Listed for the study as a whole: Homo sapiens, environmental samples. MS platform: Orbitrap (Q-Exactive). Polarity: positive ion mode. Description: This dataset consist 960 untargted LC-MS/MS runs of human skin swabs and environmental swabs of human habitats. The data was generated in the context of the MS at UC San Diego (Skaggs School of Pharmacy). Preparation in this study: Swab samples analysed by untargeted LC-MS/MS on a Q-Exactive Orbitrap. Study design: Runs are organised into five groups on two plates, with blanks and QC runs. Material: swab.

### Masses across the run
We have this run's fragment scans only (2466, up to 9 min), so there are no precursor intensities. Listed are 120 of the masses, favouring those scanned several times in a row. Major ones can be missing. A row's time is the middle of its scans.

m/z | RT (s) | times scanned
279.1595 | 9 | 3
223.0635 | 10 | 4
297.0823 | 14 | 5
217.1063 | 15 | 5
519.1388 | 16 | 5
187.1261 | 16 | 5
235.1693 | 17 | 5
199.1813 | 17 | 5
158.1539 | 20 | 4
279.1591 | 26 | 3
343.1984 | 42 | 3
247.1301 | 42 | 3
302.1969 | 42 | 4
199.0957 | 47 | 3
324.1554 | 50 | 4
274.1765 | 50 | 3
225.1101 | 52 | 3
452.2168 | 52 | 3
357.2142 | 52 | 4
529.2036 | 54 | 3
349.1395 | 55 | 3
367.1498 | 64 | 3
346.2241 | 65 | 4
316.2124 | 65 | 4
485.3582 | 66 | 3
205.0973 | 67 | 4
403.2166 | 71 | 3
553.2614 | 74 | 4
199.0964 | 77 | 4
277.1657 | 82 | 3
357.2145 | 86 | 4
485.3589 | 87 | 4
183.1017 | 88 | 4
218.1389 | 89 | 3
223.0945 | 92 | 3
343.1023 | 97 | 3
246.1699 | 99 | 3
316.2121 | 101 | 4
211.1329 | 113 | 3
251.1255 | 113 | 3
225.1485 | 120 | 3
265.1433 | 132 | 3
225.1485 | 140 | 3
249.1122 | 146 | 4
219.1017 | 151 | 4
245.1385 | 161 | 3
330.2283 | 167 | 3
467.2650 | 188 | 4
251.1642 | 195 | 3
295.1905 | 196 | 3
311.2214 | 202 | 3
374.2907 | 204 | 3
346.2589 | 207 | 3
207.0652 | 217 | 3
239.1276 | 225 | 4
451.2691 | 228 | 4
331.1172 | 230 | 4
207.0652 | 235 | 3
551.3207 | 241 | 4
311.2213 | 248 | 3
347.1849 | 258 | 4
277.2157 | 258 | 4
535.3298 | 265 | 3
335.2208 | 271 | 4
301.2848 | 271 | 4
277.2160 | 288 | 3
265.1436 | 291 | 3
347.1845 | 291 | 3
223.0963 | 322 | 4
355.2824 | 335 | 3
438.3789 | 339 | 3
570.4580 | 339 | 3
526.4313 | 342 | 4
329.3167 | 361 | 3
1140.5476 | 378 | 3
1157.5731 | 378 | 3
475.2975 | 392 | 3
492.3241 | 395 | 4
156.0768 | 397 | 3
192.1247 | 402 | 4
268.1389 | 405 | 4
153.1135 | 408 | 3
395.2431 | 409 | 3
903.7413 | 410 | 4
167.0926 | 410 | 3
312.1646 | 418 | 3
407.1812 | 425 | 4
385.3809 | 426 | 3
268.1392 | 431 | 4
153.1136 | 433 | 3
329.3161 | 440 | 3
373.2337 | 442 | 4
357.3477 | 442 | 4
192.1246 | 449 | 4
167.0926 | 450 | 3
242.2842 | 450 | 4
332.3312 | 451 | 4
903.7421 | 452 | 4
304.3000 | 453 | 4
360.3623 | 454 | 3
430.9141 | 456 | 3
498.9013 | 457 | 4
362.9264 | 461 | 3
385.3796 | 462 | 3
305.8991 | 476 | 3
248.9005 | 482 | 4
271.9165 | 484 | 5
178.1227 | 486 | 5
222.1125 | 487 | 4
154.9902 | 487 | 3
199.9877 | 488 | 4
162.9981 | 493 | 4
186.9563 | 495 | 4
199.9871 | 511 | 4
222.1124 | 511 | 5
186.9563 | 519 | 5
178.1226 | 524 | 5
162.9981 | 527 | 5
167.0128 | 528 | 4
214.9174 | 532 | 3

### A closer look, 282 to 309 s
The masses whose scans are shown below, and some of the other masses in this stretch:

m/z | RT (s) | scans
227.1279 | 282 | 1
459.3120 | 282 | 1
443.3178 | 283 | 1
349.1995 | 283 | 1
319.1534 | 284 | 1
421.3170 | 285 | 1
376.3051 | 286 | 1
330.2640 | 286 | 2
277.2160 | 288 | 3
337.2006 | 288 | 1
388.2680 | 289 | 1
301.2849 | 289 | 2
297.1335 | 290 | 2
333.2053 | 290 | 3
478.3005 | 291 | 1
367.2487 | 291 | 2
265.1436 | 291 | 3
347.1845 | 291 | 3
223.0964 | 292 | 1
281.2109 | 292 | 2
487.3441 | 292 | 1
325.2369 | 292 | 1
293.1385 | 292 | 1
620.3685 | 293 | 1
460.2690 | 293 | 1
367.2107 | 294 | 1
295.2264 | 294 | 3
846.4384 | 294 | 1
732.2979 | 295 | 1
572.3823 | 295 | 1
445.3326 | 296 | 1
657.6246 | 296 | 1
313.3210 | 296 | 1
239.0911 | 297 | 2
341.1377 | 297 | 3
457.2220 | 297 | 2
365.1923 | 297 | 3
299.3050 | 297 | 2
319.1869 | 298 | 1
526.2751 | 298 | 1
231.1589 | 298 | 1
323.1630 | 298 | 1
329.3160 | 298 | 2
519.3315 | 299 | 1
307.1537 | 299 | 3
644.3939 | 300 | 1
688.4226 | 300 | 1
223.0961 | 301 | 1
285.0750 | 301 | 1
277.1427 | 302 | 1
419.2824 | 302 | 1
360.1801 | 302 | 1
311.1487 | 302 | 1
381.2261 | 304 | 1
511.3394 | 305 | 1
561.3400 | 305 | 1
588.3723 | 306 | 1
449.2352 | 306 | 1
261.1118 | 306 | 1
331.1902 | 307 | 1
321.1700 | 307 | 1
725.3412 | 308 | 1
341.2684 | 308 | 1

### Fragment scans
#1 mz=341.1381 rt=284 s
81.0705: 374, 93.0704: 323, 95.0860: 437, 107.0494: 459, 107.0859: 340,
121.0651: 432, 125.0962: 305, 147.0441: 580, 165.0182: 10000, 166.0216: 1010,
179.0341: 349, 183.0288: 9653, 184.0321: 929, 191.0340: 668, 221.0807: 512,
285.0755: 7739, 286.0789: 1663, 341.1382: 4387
Formula C20H20O5, ion [M+H]+. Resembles 8-Prenylnaringenin (CC(C)=CCc1c(O)cc(O)c2c1OC(c1ccc(O)cc1)CC2=O) but not peak for peak; possibly an isomer. Could also be 6-Prenylnaringenin (CC(C)=CCc1c(O)cc2c(c1O)C(=O)CC(c1ccc(O)cc1)O2). Compound class: Phenylpropanoids and polyketides / Flavonoids.
Annotated peaks: 107.0494 = C7H7O+; 121.0651 = C8H9O+; 147.0441 = C9H7O2+; 165.0182 = C8H5O4+; 179.0341 = C9H7O4+; 183.0288 = C8H7O5+; 191.0340 = C10H7O4+; 221.0807 = C12H13O4+; 285.0755 = C16H13O5+ (C4H8 lost); 341.1382 = C20H21O5+ (precursor)

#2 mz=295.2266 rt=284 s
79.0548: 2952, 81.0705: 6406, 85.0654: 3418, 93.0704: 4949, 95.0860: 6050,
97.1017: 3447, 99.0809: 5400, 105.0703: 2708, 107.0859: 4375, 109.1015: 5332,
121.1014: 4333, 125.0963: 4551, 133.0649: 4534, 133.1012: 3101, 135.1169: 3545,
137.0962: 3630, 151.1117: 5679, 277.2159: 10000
The ion is C18H31O3+. Confidence 1.00.
Annotated peaks: 79.0548 = C6H7+; 81.0705 = C6H9+; 85.0654 = C5H9O+; 93.0704 = C7H9+; 95.0860 = C7H11+; 97.1017 = C7H13+; 99.0809 = C6H11O+; 105.0703 = C8H9+; 107.0859 = C8H11+; 109.1015 = C8H13+; 133.0649 = C9H9O+; 135.1169 = C10H15+; 137.0962 = C9H13O+; 151.1117 = C10H15O+; 277.2159 = C18H29O2+ (H2O lost)

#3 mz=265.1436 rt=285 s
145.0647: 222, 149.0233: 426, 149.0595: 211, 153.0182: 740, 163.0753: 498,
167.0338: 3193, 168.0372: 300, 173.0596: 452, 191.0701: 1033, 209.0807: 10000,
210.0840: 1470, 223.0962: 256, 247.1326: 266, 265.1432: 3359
Likely formula C15H20O4 ([M+H]+, ion C15H21O4+). Confidence 0.90.
Candidates for C15H20O4 [M+H]+, with the chance of each: CC(C)=CCc1c(O)cc(O)c(C(=O)C(C)C)c1O: 0.34; CC(C)=CCC1=C(O)C(=O)C(C(=O)CC(C)C)=C1O: 0.07; something else: 0.59
Annotated peaks: 149.0233 = C8H5O3+; 153.0182 = C7H5O4+; 163.0753 = C10H11O2+; 167.0338 = C8H7O4+ (C7H14 lost); 191.0701 = C11H11O3+ (C4H10O lost); 209.0807 = C11H13O4+ (C4H8 lost); 265.1432 = C15H21O4+ (precursor)

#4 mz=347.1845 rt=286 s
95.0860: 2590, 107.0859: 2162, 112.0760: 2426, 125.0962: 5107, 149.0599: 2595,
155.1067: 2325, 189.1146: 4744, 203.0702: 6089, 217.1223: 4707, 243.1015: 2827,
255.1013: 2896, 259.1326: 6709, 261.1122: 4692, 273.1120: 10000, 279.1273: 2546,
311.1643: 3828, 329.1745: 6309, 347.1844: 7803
The ion is C20H27O5+. Confidence 0.91.
Annotated peaks: 95.0860 = C7H11+; 107.0859 = C8H11+; 149.0599 = C9H9O2+; 155.1067 = C9H15O2+; 203.0702 = C12H11O3+; 217.1223 = C14H17O2+; 243.1015 = C15H15O3+; 259.1326 = C16H19O3+ (C4H8O2 lost); 261.1122 = C15H17O4+ (C5H10O lost); 273.1120 = C16H17O4+ (C4H10O lost); 311.1643 = C20H23O3+ (2 H2O lost); 329.1745 = C20H25O4+ (H2O lost); 347.1844 = C20H27O5+ (precursor)

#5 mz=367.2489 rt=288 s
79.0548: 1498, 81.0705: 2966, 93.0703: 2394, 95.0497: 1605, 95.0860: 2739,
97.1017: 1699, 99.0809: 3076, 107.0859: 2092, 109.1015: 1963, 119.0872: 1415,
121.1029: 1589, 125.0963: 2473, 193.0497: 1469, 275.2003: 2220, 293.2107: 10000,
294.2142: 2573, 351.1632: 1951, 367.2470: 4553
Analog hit: FA 18:2;O3 | [M+H-H2O]+ | delta +56.0262 | +C3H4O. Ion formula C21H35O5+. Treat the relationship as a lead only.
Annotated peaks: 79.0548 = C6H7+; 81.0705 = C6H9+; 93.0703 = C7H9+; 95.0497 = C6H7O+; 95.0860 = C7H11+; 97.1017 = C7H13+; 107.0859 = C8H11+; 109.1015 = C8H13+; 275.2003 = C18H27O2+ (C3H8O3 lost); 293.2107 = C18H29O3+ (C3H6O2 lost); 367.2470 = C21H35O5+ (precursor)

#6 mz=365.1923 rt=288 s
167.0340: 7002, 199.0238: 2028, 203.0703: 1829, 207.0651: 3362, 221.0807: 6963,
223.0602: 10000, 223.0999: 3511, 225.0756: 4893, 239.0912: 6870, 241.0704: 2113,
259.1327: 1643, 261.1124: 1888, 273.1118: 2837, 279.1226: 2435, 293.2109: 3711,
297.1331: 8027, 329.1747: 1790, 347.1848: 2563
No confident formula. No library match.

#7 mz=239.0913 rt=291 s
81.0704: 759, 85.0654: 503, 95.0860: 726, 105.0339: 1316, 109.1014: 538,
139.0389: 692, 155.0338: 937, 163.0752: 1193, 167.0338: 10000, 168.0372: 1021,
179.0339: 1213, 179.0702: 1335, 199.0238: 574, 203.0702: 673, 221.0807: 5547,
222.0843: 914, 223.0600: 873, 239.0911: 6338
The ion is C12H15O5+. Confidence 0.97.
Annotated peaks: 81.0704 = C6H9+; 85.0654 = C5H9O+; 95.0860 = C7H11+; 105.0339 = C7H5O+; 109.1014 = C8H13+; 139.0389 = C7H7O3+; 155.0338 = C7H7O4+ (C5H8O lost); 163.0752 = C10H11O2+ (C2H4O3 lost); 167.0338 = C8H7O4+ (C4H8O lost); 179.0339 = C9H7O4+ (C3H8O lost); 179.0702 = C10H11O3+ (C2H4O2 lost); 203.0702 = C12H11O3+ (2 H2O lost); 221.0807 = C12H13O4+ (H2O lost); 223.0600 = C11H11O5+ (CH4 lost); 239.0911 = C12H15O5+ (precursor)

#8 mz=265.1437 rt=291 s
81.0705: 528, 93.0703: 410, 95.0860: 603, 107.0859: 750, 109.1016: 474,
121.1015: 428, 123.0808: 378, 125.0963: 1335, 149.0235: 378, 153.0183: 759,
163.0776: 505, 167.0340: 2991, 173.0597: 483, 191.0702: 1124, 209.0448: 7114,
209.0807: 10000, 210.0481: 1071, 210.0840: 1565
Likely formula C15H20O4 ([M+H]+, ion C15H21O4+). Confidence 0.94.
Candidates for C15H20O4 [M+H]+, with the chance of each: CC(C)=CCc1c(O)cc(O)c(C(=O)C(C)C)c1O: 0.24; CCCC(=O)c1c(O)cc(O)c(CC=C(C)C)c1O: 0.03; something else: 0.73
Annotated peaks: 81.0705 = C6H9+; 93.0703 = C7H9+; 95.0860 = C7H11+; 107.0859 = C8H11+; 109.1016 = C8H13+; 153.0183 = C7H5O4+; 167.0340 = C8H7O4+ (C7H14 lost); 191.0702 = C11H11O3+ (C4H10O lost); 209.0807 = C11H13O4+ (C4H8 lost)

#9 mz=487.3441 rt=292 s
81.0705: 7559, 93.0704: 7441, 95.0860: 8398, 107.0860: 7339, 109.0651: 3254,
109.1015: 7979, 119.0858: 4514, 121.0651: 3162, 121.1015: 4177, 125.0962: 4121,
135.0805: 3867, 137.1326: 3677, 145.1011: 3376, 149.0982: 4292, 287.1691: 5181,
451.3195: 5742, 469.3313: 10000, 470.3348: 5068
Likely formula C30H46O5 ([M+H]+, ion C30H47O5+). Confidence 0.81. Likely class: Prenol lipids.
Annotated peaks: 81.0705 = C6H9+; 93.0704 = C7H9+; 95.0860 = C7H11+; 107.0860 = C8H11+; 109.0651 = C7H9O+; 109.1015 = C8H13+; 119.0858 = C9H11+; 121.0651 = C8H9O+; 137.1326 = C10H17+; 145.1011 = C11H13+; 451.3195 = C30H43O3+ (2 H2O lost); 469.3313 = C30H45O4+ (H2O lost)

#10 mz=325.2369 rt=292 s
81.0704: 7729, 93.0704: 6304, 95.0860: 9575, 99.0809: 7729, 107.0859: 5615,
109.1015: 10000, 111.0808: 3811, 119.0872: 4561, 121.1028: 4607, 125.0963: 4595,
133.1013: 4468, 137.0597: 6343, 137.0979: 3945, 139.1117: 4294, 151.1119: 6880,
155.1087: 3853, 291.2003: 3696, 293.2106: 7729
Ion formula probably C19H33O4+. Confidence 0.81.
Annotated peaks: 81.0704 = C6H9+; 93.0704 = C7H9+; 95.0860 = C7H11+; 99.0809 = C6H11O+; 107.0859 = C8H11+; 109.1015 = C8H13+; 111.0808 = C7H11O+; 137.0597 = C8H9O2+; 139.1117 = C9H15O+; 151.1119 = C10H15O+; 293.2106 = C18H29O3+ (CH4O lost)

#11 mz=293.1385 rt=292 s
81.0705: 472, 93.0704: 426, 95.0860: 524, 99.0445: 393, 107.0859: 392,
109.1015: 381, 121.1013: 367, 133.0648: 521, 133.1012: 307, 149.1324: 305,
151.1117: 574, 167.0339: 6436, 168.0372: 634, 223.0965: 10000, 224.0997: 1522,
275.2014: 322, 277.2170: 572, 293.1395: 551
The ion is C16H21O5+. Confidence 0.98.
Annotated peaks: 81.0705 = C6H9+; 93.0704 = C7H9+; 95.0860 = C7H11+; 133.0648 = C9H9O+; 151.1117 = C10H15O+; 167.0339 = C8H7O4+; 223.0965 = C12H15O4+ (C4H6O lost); 293.1395 = C16H21O5+ (precursor)

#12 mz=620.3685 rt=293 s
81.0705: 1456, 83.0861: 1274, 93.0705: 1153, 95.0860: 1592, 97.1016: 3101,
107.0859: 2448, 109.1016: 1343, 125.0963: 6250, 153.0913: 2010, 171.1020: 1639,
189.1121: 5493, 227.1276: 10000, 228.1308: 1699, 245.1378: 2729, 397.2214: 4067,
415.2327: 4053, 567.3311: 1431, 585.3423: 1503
Ion formula probably C36H50N3O6+. Another ion of the same compound would help confirm this. Confidence 0.56.
Annotated peaks: 81.0705 = C6H9+; 83.0861 = C6H11+; 93.0705 = C7H9+; 95.0860 = C7H11+; 97.1016 = C7H13+; 107.0859 = C8H11+; 109.1016 = C8H13+; 153.0913 = C9H13O2+; 171.1020 = C9H15O3+; 189.1121 = C9H17O4+; 227.1276 = C12H19O4+; 245.1378 = C12H21O5+; 397.2214 = C19H31N3O6+•; 567.3311 = C32H45N3O6+•

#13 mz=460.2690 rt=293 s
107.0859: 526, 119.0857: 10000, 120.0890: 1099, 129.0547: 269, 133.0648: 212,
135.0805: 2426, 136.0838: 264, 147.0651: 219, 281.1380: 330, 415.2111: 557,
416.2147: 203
Ion formula probably C26H38NO6+. This scan alone may not settle the call. Confidence 0.86.
Annotated peaks: 107.0859 = C8H11+; 119.0857 = C9H11+; 415.2111 = C24H31O6+ (C2H7N lost)

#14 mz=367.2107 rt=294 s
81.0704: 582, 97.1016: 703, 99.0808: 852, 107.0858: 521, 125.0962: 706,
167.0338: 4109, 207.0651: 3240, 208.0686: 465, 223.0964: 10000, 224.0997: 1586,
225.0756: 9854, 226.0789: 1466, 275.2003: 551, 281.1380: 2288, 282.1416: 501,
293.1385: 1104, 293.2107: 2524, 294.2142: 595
Likely formula C20H30O6 ([M+H]+, ion C20H31O6+). Confidence 0.92.
Annotated peaks: 81.0704 = C6H9+; 97.1016 = C7H13+; 99.0808 = C6H11O+; 107.0858 = C8H11+; 167.0338 = C8H7O4+; 207.0651 = C11H11O4+; 223.0964 = C12H15O4+; 225.0756 = C11H13O5+; 275.2003 = C18H27O2+ (C2H4O4 lost); 281.1380 = C15H21O5+ (C5H10O lost); 293.1385 = C16H21O5+ (C4H10O lost); 293.2107 = C18H29O3+ (C2H2O3 lost)

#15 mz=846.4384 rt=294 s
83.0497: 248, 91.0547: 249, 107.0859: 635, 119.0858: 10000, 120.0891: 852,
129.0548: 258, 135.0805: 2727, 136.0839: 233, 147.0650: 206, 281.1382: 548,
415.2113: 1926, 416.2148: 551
Ion formula probably C48H64NO12+. Another ion of the same compound would help confirm this. Confidence 0.63.
Annotated peaks: 107.0859 = C8H11+; 119.0858 = C9H11+; 281.1382 = C15H21O5+; 415.2113 = C24H31O6+

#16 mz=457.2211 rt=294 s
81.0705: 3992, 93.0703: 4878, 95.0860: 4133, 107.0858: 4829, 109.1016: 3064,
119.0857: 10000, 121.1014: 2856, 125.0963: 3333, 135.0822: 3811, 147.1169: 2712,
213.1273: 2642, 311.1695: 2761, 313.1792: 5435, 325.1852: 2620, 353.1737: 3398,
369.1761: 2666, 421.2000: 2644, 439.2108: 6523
Neutral losses: H2O to 439.2108, 2 H2O to 421.2000. Fragments with one fitting formula: 147.1169 C11H15+, 119.0857 C9H11+, 109.1016 C8H13+, 107.0858 C8H11+, 95.0860 C7H11+, 93.0703 C7H9+, 81.0705 C6H9+. No confident formula. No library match.

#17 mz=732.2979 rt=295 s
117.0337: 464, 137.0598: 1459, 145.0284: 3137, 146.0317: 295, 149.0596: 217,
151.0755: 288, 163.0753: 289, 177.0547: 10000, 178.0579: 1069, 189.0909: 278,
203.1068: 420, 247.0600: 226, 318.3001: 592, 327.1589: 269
[M+NH4]+ of C40H42O12; best candidate, uncertain: COc1cc(C=CC(=O)OCC(Cc2ccc(O)c(OC)c2)C(COC(=O)C=Cc2ccc(O)c(OC)c2)Cc2ccc(O)c(OC)c2)ccc1O. Confidence 0.63. Likely class: Dibenzylbutane lignans.
Candidates for C40H42O12 [M+NH4]+, with the chance of each: COc1cc(C=CC(=O)OCC(Cc2ccc(O)c(OC)c2)C(COC(=O)C=Cc2ccc(O)c(OC)c2)Cc2ccc(O)c(OC)c2)ccc1O: 0.63; COc1ccc(C=CC(=O)OCC(Cc2ccc(O)c(OC)c2)C(COC(=O)C=Cc2ccc(O)c(OC)c2)Cc2ccc(O)c(OC)c2)cc1O: 0.07; something else: 0.30
Annotated peaks: 117.0337 = C8H5O+; 137.0598 = C8H9O2+; 145.0284 = C9H5O2+; 177.0547 = C10H9O3+; 203.1068 = C13H15O2+

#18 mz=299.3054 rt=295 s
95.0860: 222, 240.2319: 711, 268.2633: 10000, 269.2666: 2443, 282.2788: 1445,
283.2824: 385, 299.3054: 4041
[M+H]+ of C18H38N2O; a weak lead is N-[3-(methylamino)propyl]tetradecanamide, CCCCCCCCCCCCCC(=O)NCCCNC or something close to it. Confidence 0.50.
Annotated peaks: 240.2319 = C15H30NO+ (C3H9N lost); 268.2633 = C17H34NO+ (CH5N lost); 282.2788 = C18H36NO+ (NH3 lost); 299.3054 = C18H39N2O+ (precursor)

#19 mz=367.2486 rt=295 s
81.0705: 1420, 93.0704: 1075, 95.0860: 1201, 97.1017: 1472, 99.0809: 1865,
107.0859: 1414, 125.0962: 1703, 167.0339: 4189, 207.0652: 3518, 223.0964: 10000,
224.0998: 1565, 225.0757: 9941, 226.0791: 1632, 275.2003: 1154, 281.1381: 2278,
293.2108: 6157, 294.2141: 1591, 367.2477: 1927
Ion formula probably C21H35O5+. Confidence 0.68.
Candidates for C21H34O5 [M+H]+, with the chance of each: Cortolone, CC12CCC(O)CC1CCC1C2C(=O)CC2(C)C1CCC2(O)C(O)CO: 0.21; something else: 0.79
Annotated peaks: 81.0705 = C6H9+; 93.0704 = C7H9+; 95.0860 = C7H11+; 97.1017 = C7H13+; 99.0809 = C6H11O+; 107.0859 = C8H11+; 167.0339 = C8H7O4+; 223.0964 = C12H15O4+; 225.0757 = C11H13O5+; 275.2003 = C18H27O2+ (C3H8O3 lost); 281.1381 = C15H21O5+ (C6H14 lost); 293.2108 = C18H29O3+ (C3H6O2 lost); 367.2477 = C21H35O5+ (precursor)

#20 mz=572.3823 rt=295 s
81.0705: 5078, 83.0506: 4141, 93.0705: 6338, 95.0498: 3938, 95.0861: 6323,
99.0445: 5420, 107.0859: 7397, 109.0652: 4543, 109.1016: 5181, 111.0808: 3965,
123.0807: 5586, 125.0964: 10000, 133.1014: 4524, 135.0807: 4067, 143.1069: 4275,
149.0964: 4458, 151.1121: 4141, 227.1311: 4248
Ion formula probably C30H54NO9+. The call may need more than this one scan. Confidence 0.65.
Annotated peaks: 81.0705 = C6H9+; 93.0705 = C7H9+; 95.0498 = C6H7O+; 95.0861 = C7H11+; 99.0445 = C5H7O2+; 107.0859 = C8H11+; 109.0652 = C7H9O+; 109.1016 = C8H13+; 111.0808 = C7H11O+; 143.1069 = C8H15O2+; 149.0964 = C10H13O+; 151.1121 = C10H15O+; 227.1311 = C15H17NO+•

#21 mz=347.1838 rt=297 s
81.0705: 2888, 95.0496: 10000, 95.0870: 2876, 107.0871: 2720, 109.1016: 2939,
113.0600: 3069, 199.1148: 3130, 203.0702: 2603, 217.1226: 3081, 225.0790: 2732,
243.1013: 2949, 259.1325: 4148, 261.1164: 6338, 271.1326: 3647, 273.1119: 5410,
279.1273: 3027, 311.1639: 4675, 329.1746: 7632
Neutral losses: 2 H2O to 311.1639. Fragments with one fitting formula: 113.0600 C6H9O2+, 109.1016 C8H13+, 95.0496 C6H7O+, 81.0705 C6H9+. No confident formula. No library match.

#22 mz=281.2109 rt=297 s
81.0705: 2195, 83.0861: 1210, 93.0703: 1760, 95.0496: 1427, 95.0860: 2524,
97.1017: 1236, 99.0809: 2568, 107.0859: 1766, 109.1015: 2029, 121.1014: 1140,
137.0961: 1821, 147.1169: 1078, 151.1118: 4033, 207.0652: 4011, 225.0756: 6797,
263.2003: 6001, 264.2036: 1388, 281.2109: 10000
Likely formula C17H28O3 ([M+H]+, ion C17H29O3+). Confidence 0.84.
Candidates for C17H28O3 [M+H]+, with the chance of each: 5-Pentyl-2-furanoctanoic acid, CCCCCc1ccc(CCCCCCCC(=O)O)o1: 0.33; something else: 0.67
Annotated peaks: 81.0705 = C6H9+; 83.0861 = C6H11+; 93.0703 = C7H9+; 95.0496 = C6H7O+; 95.0860 = C7H11+; 97.1017 = C7H13+; 99.0809 = C6H11O+; 107.0859 = C8H11+; 109.1015 = C8H13+; 137.0961 = C9H13O+; 147.1169 = C11H15+; 151.1118 = C10H15O+; 263.2003 = C17H27O2+ (H2O lost); 281.2109 = C17H29O3+ (precursor)

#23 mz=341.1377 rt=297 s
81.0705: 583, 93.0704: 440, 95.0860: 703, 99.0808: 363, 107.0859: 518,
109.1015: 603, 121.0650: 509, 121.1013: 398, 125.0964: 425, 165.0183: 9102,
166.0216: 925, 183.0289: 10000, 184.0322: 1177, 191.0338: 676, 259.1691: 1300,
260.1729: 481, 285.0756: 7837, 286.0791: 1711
Likely 6-Prenylnaringenin, CC(C)=CCc1c(O)cc2c(c1O)C(=O)CC(c1ccc(O)cc1)O2 or a close isomer (C20H20O5, [M+H]+). Confidence 0.87.
Annotated peaks: 81.0705 = C6H9+; 93.0704 = C7H9+; 95.0860 = C7H11+; 107.0859 = C8H11+; 109.1015 = C8H13+; 121.0650 = C8H9O+; 165.0183 = C8H5O4+; 183.0289 = C8H7O5+; 191.0338 = C10H7O4+; 285.0756 = C16H13O5+ (C4H8 lost)

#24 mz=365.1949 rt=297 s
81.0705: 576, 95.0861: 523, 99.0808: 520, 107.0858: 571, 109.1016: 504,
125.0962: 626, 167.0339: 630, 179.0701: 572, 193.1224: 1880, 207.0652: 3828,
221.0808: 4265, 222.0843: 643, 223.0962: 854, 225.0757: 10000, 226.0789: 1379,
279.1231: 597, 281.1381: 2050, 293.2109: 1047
Ion formula probably C18H30NaO6+. This scan alone may not settle the call. Confidence 0.51.
Annotated peaks: 81.0705 = C6H9+; 95.0861 = C7H11+; 99.0808 = C6H11O+; 107.0858 = C8H11+; 109.1016 = C8H13+; 167.0339 = C8H7O4+; 179.0701 = C10H11O3+; 193.1224 = C12H17O2+; 223.0962 = C12H15O4+; 225.0757 = C11H13O5+; 281.1381 = C15H21O5+

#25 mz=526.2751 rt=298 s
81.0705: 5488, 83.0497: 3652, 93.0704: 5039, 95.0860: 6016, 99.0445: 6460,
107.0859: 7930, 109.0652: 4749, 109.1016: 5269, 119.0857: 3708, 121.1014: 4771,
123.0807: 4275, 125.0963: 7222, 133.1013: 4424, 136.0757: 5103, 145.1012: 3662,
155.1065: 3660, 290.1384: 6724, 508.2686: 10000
Fragments with one fitting formula: 145.1012 C11H13+, 136.0757 C8H10NO+, 119.0857 C9H11+, 109.1016 C8H13+, 109.0652 C7H9O+, 107.0859 C8H11+, 99.0445 C5H7O2+, 95.0860 C7H11+, 93.0704 C7H9+, 83.0497 C5H7O+, 81.0705 C6H9+. Commonly read as 136.0757 (tyrosine immonium), though other structures fit. No confident formula. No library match.

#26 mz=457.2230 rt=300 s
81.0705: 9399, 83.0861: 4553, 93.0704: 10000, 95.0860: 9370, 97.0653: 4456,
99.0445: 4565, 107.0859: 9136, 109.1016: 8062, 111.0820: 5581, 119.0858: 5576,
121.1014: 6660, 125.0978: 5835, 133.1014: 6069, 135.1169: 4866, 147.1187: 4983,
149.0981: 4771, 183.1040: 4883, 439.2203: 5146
Ion formula probably C26H33O7+. Confidence 0.59.
Annotated peaks: 81.0705 = C6H9+; 83.0861 = C6H11+; 93.0704 = C7H9+; 95.0860 = C7H11+; 97.0653 = C6H9O+; 99.0445 = C5H7O2+; 107.0859 = C8H11+; 109.1016 = C8H13+; 119.0858 = C9H11+; 135.1169 = C10H15+

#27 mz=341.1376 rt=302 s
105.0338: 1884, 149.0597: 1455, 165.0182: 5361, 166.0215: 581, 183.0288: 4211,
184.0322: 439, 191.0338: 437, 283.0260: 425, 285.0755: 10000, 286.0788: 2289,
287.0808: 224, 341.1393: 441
Likely 6-Prenylnaringenin, CC(C)=CCc1c(O)cc2c(c1O)C(=O)CC(c1ccc(O)cc1)O2 or a close isomer (C20H20O5, [M+H]+). Confidence 0.87. Likely class: Flavonoids.
Annotated peaks: 105.0338 = C7H5O+; 149.0597 = C9H9O2+; 165.0182 = C8H5O4+; 183.0288 = C8H7O5+; 191.0338 = C10H7O4+; 285.0755 = C16H13O5+ (C4H8 lost); 341.1393 = C20H21O5+ (precursor)

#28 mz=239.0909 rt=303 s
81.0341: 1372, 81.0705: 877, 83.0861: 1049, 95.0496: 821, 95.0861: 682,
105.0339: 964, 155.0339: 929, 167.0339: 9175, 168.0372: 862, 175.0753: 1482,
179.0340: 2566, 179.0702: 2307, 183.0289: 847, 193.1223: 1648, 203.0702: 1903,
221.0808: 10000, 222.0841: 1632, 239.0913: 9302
The ion is C12H15O5+. Confidence 0.97.
Annotated peaks: 81.0341 = C5H5O+; 81.0705 = C6H9+; 83.0861 = C6H11+; 95.0496 = C6H7O+; 95.0861 = C7H11+; 105.0339 = C7H5O+; 155.0339 = C7H7O4+ (C5H8O lost); 167.0339 = C8H7O4+ (C4H8O lost); 175.0753 = C11H11O2+ (CH2O2 + H2O lost); 179.0340 = C9H7O4+ (C3H8O lost); 179.0702 = C10H11O3+ (C2H4O2 lost); 183.0289 = C8H7O5+ (C4H8 lost); 203.0702 = C12H11O3+ (2 H2O lost); 221.0808 = C12H13O4+ (H2O lost); 239.0913 = C12H15O5+ (precursor)

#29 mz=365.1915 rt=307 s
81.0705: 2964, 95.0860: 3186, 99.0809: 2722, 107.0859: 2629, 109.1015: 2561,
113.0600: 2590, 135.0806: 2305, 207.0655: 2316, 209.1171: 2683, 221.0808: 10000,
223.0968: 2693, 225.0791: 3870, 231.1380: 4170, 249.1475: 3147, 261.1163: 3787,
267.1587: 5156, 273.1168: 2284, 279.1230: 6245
Fragments with one fitting formula: 113.0600 C6H9O2+, 109.1015 C8H13+, 107.0859 C8H11+, 99.0809 C6H11O+, 95.0860 C7H11+, 81.0705 C6H9+. No confident formula. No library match.

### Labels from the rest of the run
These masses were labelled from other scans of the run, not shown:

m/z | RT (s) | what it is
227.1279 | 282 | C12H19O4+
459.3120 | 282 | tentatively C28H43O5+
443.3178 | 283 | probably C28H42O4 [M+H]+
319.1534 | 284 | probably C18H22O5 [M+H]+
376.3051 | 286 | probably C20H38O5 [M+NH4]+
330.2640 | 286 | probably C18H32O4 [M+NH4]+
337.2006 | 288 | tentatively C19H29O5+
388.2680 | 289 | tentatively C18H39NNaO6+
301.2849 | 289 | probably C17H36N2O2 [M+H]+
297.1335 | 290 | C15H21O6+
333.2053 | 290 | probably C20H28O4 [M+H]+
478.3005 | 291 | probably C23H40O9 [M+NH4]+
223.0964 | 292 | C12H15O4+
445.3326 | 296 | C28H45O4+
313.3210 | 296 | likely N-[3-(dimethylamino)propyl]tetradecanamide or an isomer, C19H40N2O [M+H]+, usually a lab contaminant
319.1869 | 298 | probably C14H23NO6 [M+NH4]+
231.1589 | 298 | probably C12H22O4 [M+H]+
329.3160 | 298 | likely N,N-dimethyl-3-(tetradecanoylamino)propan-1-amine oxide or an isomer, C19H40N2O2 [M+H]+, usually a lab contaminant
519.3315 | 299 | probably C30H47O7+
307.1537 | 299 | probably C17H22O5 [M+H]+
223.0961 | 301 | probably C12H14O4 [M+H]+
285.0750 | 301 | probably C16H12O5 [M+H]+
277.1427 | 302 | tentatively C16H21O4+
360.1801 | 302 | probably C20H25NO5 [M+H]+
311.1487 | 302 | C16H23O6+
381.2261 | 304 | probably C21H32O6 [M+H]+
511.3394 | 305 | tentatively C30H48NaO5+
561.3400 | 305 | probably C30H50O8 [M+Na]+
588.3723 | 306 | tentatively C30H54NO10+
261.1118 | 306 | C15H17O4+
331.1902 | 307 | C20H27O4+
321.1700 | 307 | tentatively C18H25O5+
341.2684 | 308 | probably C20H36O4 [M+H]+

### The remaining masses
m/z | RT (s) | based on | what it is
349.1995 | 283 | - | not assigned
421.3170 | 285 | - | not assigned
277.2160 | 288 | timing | probably [M+H-2H2O]+ of the molecule that gives 330.2640 (C18H32O4)
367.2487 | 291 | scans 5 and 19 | C21H35O5+
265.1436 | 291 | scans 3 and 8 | probably C15H20O4 [M+H]+
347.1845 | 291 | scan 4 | C20H27O5+
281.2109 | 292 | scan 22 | probably C17H28O3 [M+H]+
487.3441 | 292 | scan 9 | probably C30H46O5 [M+H]+
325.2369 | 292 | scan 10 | tentatively C19H33O4+
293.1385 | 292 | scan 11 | C16H21O5+
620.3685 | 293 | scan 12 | tentatively C36H50N3O6+
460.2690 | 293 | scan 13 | tentatively C26H38NO6+
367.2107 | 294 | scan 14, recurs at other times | probably C20H30O6 [M+H]+ (perhaps background, or a peak's tail)
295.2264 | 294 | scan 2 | C18H31O3+
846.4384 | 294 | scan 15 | tentatively C48H64NO12+
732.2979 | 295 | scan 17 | tentatively COc1cc(C=CC(=O)OCC(Cc2ccc(O)c(OC)c2)C(COC(=O)C=Cc2ccc(O)c(OC)c2)Cc2ccc(O)c(OC)c2)ccc1O, C40H42O12 [M+NH4]+
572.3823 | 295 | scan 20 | tentatively C30H54NO9+
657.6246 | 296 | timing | probably [2M+H]+ of the molecule that gives 329.3160 (C19H40N2O2), usually a lab contaminant
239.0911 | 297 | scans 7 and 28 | C12H15O5+
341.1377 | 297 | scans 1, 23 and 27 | likely 6-Prenylnaringenin or an isomer, C20H20O5 [M+H]+
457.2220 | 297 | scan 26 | tentatively C26H33O7+
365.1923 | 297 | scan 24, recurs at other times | tentatively C18H30NaO6+ (perhaps background, or a peak's tail)
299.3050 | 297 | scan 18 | tentatively N-[3-(methylamino)propyl]tetradecanamide or an isomer, C18H38N2O [M+H]+, usually a lab contaminant
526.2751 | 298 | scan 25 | not assigned
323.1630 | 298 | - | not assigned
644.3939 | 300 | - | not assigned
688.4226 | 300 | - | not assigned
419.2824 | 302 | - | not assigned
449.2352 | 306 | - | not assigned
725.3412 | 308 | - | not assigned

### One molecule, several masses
- At 286 s, 2 masses probably come from one molecule, C18H32O4: 330.2640 [M+NH4]+ and 277.2160 [M+H-2H2O]+.
- At 298 s, 2 masses probably come from one molecule, likely N,N-dimethyl-3-(tetradecanoylamino)propan-1-amine oxide or an isomer (C19H40N2O2), usually a lab contaminant: 329.3160 [M+H]+ and 657.6246 [2M+H]+.